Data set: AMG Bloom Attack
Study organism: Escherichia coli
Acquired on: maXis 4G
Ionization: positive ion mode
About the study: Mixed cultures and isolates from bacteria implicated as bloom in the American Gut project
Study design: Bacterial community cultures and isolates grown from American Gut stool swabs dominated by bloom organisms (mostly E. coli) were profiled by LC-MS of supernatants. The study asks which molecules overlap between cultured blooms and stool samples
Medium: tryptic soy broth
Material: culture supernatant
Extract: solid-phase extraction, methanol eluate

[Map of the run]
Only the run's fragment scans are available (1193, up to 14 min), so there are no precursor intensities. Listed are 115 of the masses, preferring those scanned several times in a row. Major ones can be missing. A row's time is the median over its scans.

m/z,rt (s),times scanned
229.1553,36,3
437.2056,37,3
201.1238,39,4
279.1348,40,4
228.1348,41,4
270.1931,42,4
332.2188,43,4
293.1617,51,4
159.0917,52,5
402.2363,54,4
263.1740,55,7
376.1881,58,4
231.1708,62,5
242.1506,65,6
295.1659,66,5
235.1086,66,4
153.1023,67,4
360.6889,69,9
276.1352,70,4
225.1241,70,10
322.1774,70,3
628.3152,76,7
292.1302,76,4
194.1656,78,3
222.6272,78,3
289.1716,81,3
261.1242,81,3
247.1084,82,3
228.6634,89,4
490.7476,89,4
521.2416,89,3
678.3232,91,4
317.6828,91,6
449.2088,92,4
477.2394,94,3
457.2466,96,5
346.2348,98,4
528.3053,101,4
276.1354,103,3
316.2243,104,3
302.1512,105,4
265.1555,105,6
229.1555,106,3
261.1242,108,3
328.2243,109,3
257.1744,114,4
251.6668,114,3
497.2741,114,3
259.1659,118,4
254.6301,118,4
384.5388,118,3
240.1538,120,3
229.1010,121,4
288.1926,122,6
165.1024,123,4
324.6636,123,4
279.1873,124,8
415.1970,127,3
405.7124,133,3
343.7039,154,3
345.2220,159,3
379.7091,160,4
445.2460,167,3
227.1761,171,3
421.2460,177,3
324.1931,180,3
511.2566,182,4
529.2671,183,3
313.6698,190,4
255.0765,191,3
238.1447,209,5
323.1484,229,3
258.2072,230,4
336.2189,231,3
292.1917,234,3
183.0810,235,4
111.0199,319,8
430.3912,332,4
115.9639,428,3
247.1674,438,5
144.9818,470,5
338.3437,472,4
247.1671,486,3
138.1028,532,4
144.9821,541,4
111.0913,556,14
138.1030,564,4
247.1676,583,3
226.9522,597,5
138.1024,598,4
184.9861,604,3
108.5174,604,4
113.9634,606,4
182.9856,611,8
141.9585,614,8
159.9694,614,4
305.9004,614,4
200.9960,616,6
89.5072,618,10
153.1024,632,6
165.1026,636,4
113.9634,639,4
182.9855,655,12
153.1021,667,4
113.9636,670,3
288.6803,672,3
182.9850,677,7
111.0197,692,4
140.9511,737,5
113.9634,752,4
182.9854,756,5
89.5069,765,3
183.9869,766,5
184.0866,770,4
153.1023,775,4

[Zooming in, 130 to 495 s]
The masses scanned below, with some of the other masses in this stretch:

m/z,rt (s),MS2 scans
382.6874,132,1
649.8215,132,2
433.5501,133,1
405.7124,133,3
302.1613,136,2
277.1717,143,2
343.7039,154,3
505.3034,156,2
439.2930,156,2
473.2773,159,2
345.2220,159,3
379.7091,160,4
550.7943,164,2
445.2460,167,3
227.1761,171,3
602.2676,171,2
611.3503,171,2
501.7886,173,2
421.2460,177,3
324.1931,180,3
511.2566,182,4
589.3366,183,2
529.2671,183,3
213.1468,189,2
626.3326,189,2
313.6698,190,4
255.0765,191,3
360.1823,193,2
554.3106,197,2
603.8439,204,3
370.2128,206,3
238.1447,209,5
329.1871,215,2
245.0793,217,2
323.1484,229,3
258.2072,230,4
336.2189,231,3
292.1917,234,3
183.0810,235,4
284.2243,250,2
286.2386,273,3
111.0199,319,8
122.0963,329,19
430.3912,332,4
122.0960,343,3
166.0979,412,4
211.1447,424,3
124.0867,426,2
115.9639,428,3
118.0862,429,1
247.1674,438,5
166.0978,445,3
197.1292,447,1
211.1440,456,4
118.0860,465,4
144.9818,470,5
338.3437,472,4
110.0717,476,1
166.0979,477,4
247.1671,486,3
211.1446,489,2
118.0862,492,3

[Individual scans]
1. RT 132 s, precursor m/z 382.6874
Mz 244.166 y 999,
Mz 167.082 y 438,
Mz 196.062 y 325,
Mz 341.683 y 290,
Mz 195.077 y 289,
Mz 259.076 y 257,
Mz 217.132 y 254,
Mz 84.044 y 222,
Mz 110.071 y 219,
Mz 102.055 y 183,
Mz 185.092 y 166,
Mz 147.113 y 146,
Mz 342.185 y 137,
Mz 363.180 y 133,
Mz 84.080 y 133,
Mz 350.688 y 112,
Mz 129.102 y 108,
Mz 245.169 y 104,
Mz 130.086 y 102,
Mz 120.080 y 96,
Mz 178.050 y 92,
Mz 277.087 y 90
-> Small ions: 102.055 C4H8NO2+, 84.080 C5H10N+.

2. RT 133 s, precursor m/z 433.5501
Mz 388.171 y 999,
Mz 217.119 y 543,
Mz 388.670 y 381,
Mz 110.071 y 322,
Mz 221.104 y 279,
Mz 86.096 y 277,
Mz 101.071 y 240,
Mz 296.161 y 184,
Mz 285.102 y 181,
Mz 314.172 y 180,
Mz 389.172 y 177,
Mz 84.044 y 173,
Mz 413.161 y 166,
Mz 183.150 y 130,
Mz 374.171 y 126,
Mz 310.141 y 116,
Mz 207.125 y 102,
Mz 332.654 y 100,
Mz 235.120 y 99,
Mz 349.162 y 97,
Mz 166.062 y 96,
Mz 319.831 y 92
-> Small ions: 101.071 C4H9N2O+, 86.096 C5H12N+. Commonly read as 86.096 (leucine or isoleucine immonium), though other structures fit.

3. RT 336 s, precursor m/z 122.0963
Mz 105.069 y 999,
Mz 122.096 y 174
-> Composition C8H12N+; not identified further.
Peaks: 122.096 C8H12N+ (precursor); 105.069 C8H9+ (loss of NH3)

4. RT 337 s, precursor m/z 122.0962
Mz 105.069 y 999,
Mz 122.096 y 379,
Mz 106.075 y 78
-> Composition C8H12N+; not identified further. Likely class: Benzene and substituted derivatives.
Peaks: 122.096 C8H12N+ (precursor); 105.069 C8H9+ (loss of NH3)

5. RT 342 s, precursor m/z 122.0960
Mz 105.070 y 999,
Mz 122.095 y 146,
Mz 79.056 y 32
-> Composition C8H12N+; not identified further.
Peaks: 122.095 C8H12N+ (precursor); 105.070 C8H9+ (loss of NH3)

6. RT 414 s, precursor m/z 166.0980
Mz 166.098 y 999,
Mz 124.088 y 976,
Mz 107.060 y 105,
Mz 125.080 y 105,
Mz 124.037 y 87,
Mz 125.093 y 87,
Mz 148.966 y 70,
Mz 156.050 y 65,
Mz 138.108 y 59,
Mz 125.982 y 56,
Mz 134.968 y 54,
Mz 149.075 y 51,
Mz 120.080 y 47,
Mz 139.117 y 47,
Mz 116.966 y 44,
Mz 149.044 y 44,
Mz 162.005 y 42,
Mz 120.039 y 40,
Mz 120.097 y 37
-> Ion C8H12N3O+, likely [M+H]+ of C8H11N3O; structure open. A better scan would help confirm this.
Chance of each structure for C8H11N3O [M+H]+: N-(2,5-dimethylpyrimidin-4-yl)acetamide, CC(=O)Nc1nc(C)ncc1C (in silico), p=8%; CC(=O)Nc1cnc(C)nc1C (in silico), p=4%; CC(=O)Nc1nc(C)cnc1C (in silico), p=3%; other, p=85%
Peaks: 166.098 C8H12N3O+ (precursor); 124.088 C6H10N3+ (loss of C2H2O); 107.060 C6H7N2+ (loss of C2H5NO)

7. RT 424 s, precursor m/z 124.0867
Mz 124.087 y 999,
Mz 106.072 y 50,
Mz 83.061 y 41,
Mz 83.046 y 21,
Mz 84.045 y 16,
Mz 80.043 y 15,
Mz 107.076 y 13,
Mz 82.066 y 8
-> Composition C6H10N3+; not identified further. A better scan would help confirm this.

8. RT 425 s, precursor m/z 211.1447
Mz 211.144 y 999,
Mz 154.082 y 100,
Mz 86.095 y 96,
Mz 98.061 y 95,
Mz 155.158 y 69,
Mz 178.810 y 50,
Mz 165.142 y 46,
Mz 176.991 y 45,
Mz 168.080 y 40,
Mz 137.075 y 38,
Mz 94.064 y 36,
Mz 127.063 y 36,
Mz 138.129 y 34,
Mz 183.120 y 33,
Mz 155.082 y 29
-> Tentative composition C11H19N2O2+.

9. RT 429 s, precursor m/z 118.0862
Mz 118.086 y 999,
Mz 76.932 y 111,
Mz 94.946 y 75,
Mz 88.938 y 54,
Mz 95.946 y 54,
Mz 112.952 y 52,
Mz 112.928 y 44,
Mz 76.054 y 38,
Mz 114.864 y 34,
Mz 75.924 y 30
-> Tentative composition C5H12NO2+.

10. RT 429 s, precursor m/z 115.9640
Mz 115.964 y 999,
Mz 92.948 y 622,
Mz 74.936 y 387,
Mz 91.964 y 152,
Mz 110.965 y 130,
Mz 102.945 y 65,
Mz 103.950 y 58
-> Reads as inorganic or metal-containing ion.

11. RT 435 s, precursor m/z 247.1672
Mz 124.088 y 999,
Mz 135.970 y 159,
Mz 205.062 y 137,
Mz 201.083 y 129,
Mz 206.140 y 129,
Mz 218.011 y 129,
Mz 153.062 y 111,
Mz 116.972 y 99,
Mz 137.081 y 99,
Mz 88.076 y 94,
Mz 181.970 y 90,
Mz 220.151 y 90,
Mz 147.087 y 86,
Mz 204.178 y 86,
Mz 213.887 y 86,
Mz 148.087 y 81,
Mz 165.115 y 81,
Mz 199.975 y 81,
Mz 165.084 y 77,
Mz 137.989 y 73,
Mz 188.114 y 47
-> Composition C12H19N6+; not identified further. A better scan would help confirm this.
Peaks: 206.140 C10H16N5+ (loss of C2H3N); 148.087 C8H10N3+ (loss of C4H9N3); 137.081 C6H9N4+; 124.088 C6H10N3+

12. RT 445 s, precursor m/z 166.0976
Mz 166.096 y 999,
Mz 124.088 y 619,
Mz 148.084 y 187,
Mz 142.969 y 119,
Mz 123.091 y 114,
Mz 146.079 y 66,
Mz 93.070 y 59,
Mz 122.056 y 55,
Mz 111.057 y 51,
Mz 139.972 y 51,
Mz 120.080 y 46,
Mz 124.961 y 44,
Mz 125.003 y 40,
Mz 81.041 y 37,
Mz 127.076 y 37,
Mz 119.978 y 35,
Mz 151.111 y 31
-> Tentative composition C8H12N3O+.
Chance of each structure for C8H11N3O [M+H]+: CC(=O)Nc1ccc(C)c(N)n1 (in silico), p=4%; CC(=O)Nc1nc(N)ccc1C (in silico), p=3%; CC(=O)Nc1cc(C)cc(N)n1 (in silico), p=3%; other, p=90%
Peaks: 166.096 C8H12N3O+ (precursor); 124.088 C6H10N3+ (loss of C2H2O); 123.091 C7H11N2+ (loss of HNCO); 93.070 C7H9+ (loss of CH3N3O)

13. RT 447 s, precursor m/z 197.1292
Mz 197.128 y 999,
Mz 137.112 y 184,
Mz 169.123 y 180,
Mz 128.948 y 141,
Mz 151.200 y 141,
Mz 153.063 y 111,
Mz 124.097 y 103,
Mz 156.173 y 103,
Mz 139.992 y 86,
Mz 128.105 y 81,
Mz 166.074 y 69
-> Tentative composition C10H17N2O2+. A better scan would help confirm this.

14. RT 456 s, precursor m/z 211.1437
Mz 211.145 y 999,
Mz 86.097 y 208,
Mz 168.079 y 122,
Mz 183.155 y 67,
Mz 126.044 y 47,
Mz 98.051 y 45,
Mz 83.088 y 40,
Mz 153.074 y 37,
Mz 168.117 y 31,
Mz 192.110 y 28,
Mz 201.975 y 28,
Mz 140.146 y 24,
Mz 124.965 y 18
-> Composition C11H19N2O2+; not identified further. A better scan would help confirm this.

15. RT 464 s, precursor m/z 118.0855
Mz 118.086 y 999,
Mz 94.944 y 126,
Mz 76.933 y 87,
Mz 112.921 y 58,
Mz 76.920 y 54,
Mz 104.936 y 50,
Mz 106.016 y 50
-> Tentative composition C5H12NO2+. A better scan would help confirm this.

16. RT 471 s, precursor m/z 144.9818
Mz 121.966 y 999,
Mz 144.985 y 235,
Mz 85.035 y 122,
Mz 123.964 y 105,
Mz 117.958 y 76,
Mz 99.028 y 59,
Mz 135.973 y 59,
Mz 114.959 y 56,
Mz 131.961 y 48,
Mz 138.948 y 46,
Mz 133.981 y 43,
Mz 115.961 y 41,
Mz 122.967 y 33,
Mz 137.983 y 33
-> Tentative composition C5H2N2NaS+. A better scan would help confirm this. Some main peaks are unassigned, so the spectrum may be mixed.

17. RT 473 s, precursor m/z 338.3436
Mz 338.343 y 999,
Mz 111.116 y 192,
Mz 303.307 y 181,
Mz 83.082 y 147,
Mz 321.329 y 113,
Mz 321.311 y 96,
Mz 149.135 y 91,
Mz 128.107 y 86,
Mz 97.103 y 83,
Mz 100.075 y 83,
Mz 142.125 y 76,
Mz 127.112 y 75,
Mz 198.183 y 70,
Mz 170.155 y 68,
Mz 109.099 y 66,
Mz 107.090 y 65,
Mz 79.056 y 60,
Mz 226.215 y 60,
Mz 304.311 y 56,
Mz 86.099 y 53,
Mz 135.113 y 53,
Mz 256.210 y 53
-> A weak lead: FA 22:1 amide, C22H43NO, [M+H]+.

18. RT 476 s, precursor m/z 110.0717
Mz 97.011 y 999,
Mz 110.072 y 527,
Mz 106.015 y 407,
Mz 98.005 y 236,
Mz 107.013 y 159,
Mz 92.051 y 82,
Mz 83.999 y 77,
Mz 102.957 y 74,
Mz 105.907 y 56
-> Ion C5H8N3+, likely [M+H]+ of C5H7N3; structure open. Some main peaks are unassigned, so the spectrum may be mixed.

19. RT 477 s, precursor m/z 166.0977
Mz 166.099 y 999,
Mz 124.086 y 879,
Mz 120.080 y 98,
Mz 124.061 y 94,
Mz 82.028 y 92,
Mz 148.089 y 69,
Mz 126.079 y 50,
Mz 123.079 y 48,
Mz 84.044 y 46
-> Ion C8H12N3O+, likely [M+H]+ of C8H11N3O; structure open.
Chance of each structure for C8H11N3O [M+H]+: CC(=O)Nc1cnc(C)nc1C (in silico), p=7%; N-(2,5-dimethylpyrimidin-4-yl)acetamide, CC(=O)Nc1nc(C)ncc1C (in silico), p=7%; N-(4,6-dimethylpyrimidin-2-yl)acetamide, CC(=O)Nc1nc(C)cc(C)n1, p=6%; 1-(4,6-dimethyl-1,3,5-triazin-2-yl)propan-2-one, CC(=O)Cc1nc(C)nc(C)n1, p=6%; N-(2,6-dimethylpyrimidin-4-yl)acetamide, CC(=O)Nc1cc(C)nc(C)n1 (in silico), p=3%; other, p=71%
Peaks: 166.099 C8H12N3O+ (precursor); 124.086 C6H10N3+ (loss of C2H2O); 84.044 C4H6NO+ (loss of C4H6N2); 82.028 C4H4NO+ (loss of C4H8N2)

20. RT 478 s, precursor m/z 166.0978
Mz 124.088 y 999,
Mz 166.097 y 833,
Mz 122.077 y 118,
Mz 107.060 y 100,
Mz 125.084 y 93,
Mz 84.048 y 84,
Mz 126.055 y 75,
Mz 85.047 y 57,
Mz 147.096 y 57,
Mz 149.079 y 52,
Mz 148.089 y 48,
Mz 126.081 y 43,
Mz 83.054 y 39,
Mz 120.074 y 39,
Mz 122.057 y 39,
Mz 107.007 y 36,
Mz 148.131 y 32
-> Ion C8H12N3O+, likely [M+H]+ of C8H11N3O; structure open. Likely class: Organonitrogen compounds. A better scan would help confirm this.
Chance of each structure for C8H11N3O [M+H]+: N-(2,5-dimethylpyrimidin-4-yl)acetamide, CC(=O)Nc1nc(C)ncc1C (in silico), p=7%; N-(2,6-dimethylpyrimidin-4-yl)acetamide, CC(=O)Nc1cc(C)nc(C)n1 (in silico), p=6%; N-(4,6-dimethylpyrimidin-2-yl)acetamide, CC(=O)Nc1nc(C)cc(C)n1, p=5%; other, p=82%
Peaks: 166.097 C8H12N3O+ (precursor); 124.088 C6H10N3+ (loss of C2H2O); 107.060 C6H7N2+ (loss of C2H5NO)

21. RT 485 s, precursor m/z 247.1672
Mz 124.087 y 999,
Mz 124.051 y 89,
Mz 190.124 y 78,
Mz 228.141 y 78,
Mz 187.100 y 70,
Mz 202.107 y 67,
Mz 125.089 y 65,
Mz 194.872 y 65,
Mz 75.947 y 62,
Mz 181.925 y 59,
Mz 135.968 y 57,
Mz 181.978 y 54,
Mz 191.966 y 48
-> Composition C12H19N6+; not identified further. A better scan would help confirm this.
Peaks: 202.107 C10H12N5+ (loss of C2H7N); 124.087 C6H10N3+

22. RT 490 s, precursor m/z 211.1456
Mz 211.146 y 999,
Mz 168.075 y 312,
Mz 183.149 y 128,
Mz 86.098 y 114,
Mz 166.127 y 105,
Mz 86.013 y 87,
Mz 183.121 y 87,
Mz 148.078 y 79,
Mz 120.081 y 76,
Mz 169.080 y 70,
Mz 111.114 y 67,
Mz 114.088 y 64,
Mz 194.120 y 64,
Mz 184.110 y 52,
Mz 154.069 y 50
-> Composition C11H19N2O2+; not identified further. A better scan would help confirm this.

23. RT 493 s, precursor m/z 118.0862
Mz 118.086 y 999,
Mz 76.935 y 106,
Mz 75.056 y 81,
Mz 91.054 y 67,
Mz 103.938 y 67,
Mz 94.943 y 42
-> Tentative composition C5H12NO2+.

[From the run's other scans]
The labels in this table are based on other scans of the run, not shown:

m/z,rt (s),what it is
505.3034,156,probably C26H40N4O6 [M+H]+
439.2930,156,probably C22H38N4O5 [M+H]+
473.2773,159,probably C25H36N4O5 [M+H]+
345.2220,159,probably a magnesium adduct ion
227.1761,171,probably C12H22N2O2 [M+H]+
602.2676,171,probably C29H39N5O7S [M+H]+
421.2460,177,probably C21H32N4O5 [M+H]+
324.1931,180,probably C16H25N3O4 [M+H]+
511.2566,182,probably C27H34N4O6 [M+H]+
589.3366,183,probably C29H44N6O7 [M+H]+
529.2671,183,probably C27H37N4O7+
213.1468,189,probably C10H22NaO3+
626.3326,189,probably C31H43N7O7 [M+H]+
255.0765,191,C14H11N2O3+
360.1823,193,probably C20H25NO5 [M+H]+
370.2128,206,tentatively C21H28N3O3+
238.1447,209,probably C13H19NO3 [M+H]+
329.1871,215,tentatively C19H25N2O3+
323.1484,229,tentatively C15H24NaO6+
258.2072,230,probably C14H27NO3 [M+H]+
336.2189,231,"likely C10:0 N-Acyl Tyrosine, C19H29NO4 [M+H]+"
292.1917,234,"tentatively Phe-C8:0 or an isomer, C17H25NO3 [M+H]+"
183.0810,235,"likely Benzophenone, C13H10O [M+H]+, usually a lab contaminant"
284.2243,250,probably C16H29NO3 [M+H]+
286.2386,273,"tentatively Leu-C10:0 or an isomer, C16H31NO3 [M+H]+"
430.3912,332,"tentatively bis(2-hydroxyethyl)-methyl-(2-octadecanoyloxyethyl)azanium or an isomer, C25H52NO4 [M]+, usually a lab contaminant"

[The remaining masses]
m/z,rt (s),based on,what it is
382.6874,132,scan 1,unknown
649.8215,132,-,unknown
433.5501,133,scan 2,unknown
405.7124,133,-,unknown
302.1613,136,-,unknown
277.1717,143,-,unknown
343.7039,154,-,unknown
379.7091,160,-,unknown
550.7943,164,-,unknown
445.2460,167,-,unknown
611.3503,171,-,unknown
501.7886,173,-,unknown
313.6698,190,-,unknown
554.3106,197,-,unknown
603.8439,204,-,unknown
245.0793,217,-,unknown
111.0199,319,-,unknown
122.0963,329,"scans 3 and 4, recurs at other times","C8H12N+ (perhaps background, or a peak's tail)"
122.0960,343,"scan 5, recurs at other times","C8H12N+ (perhaps background, or a peak's tail)"
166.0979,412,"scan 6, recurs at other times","probably C8H11N3O [M+H]+ (perhaps background, or a peak's tail)"
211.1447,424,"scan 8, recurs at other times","tentatively C11H19N2O2+ (perhaps background, or a peak's tail)"
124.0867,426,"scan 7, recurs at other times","probably C6H10N3+ (perhaps background, or a peak's tail)"
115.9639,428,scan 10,probably an inorganic or metal-containing ion
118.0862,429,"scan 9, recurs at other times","tentatively C5H12NO2+ (perhaps background, or a peak's tail)"
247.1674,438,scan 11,probably C12H19N6+
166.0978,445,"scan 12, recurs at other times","tentatively C8H12N3O+ (perhaps background, or a peak's tail)"
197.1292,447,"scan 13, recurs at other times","tentatively C10H17N2O2+ (perhaps background, or a peak's tail)"
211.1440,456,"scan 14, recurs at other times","probably C11H19N2O2+ (perhaps background, or a peak's tail)"
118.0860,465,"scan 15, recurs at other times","tentatively C5H12NO2+ (perhaps background, or a peak's tail)"
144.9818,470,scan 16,tentatively C5H2N2NaS+ (the spectrum may be mixed)
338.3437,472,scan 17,"tentatively FA 22:1 amide, C22H43NO [M+H]+, usually a lab contaminant"
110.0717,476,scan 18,probably C5H7N3 [M+H]+ (the spectrum may be mixed)
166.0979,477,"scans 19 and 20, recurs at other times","probably C8H11N3O [M+H]+ (perhaps background, or a peak's tail)"
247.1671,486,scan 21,probably C12H19N6+
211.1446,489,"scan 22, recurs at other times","probably C11H19N2O2+ (perhaps background, or a peak's tail)"
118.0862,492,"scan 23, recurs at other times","tentatively C5H12NO2+ (perhaps background, or a peak's tail)"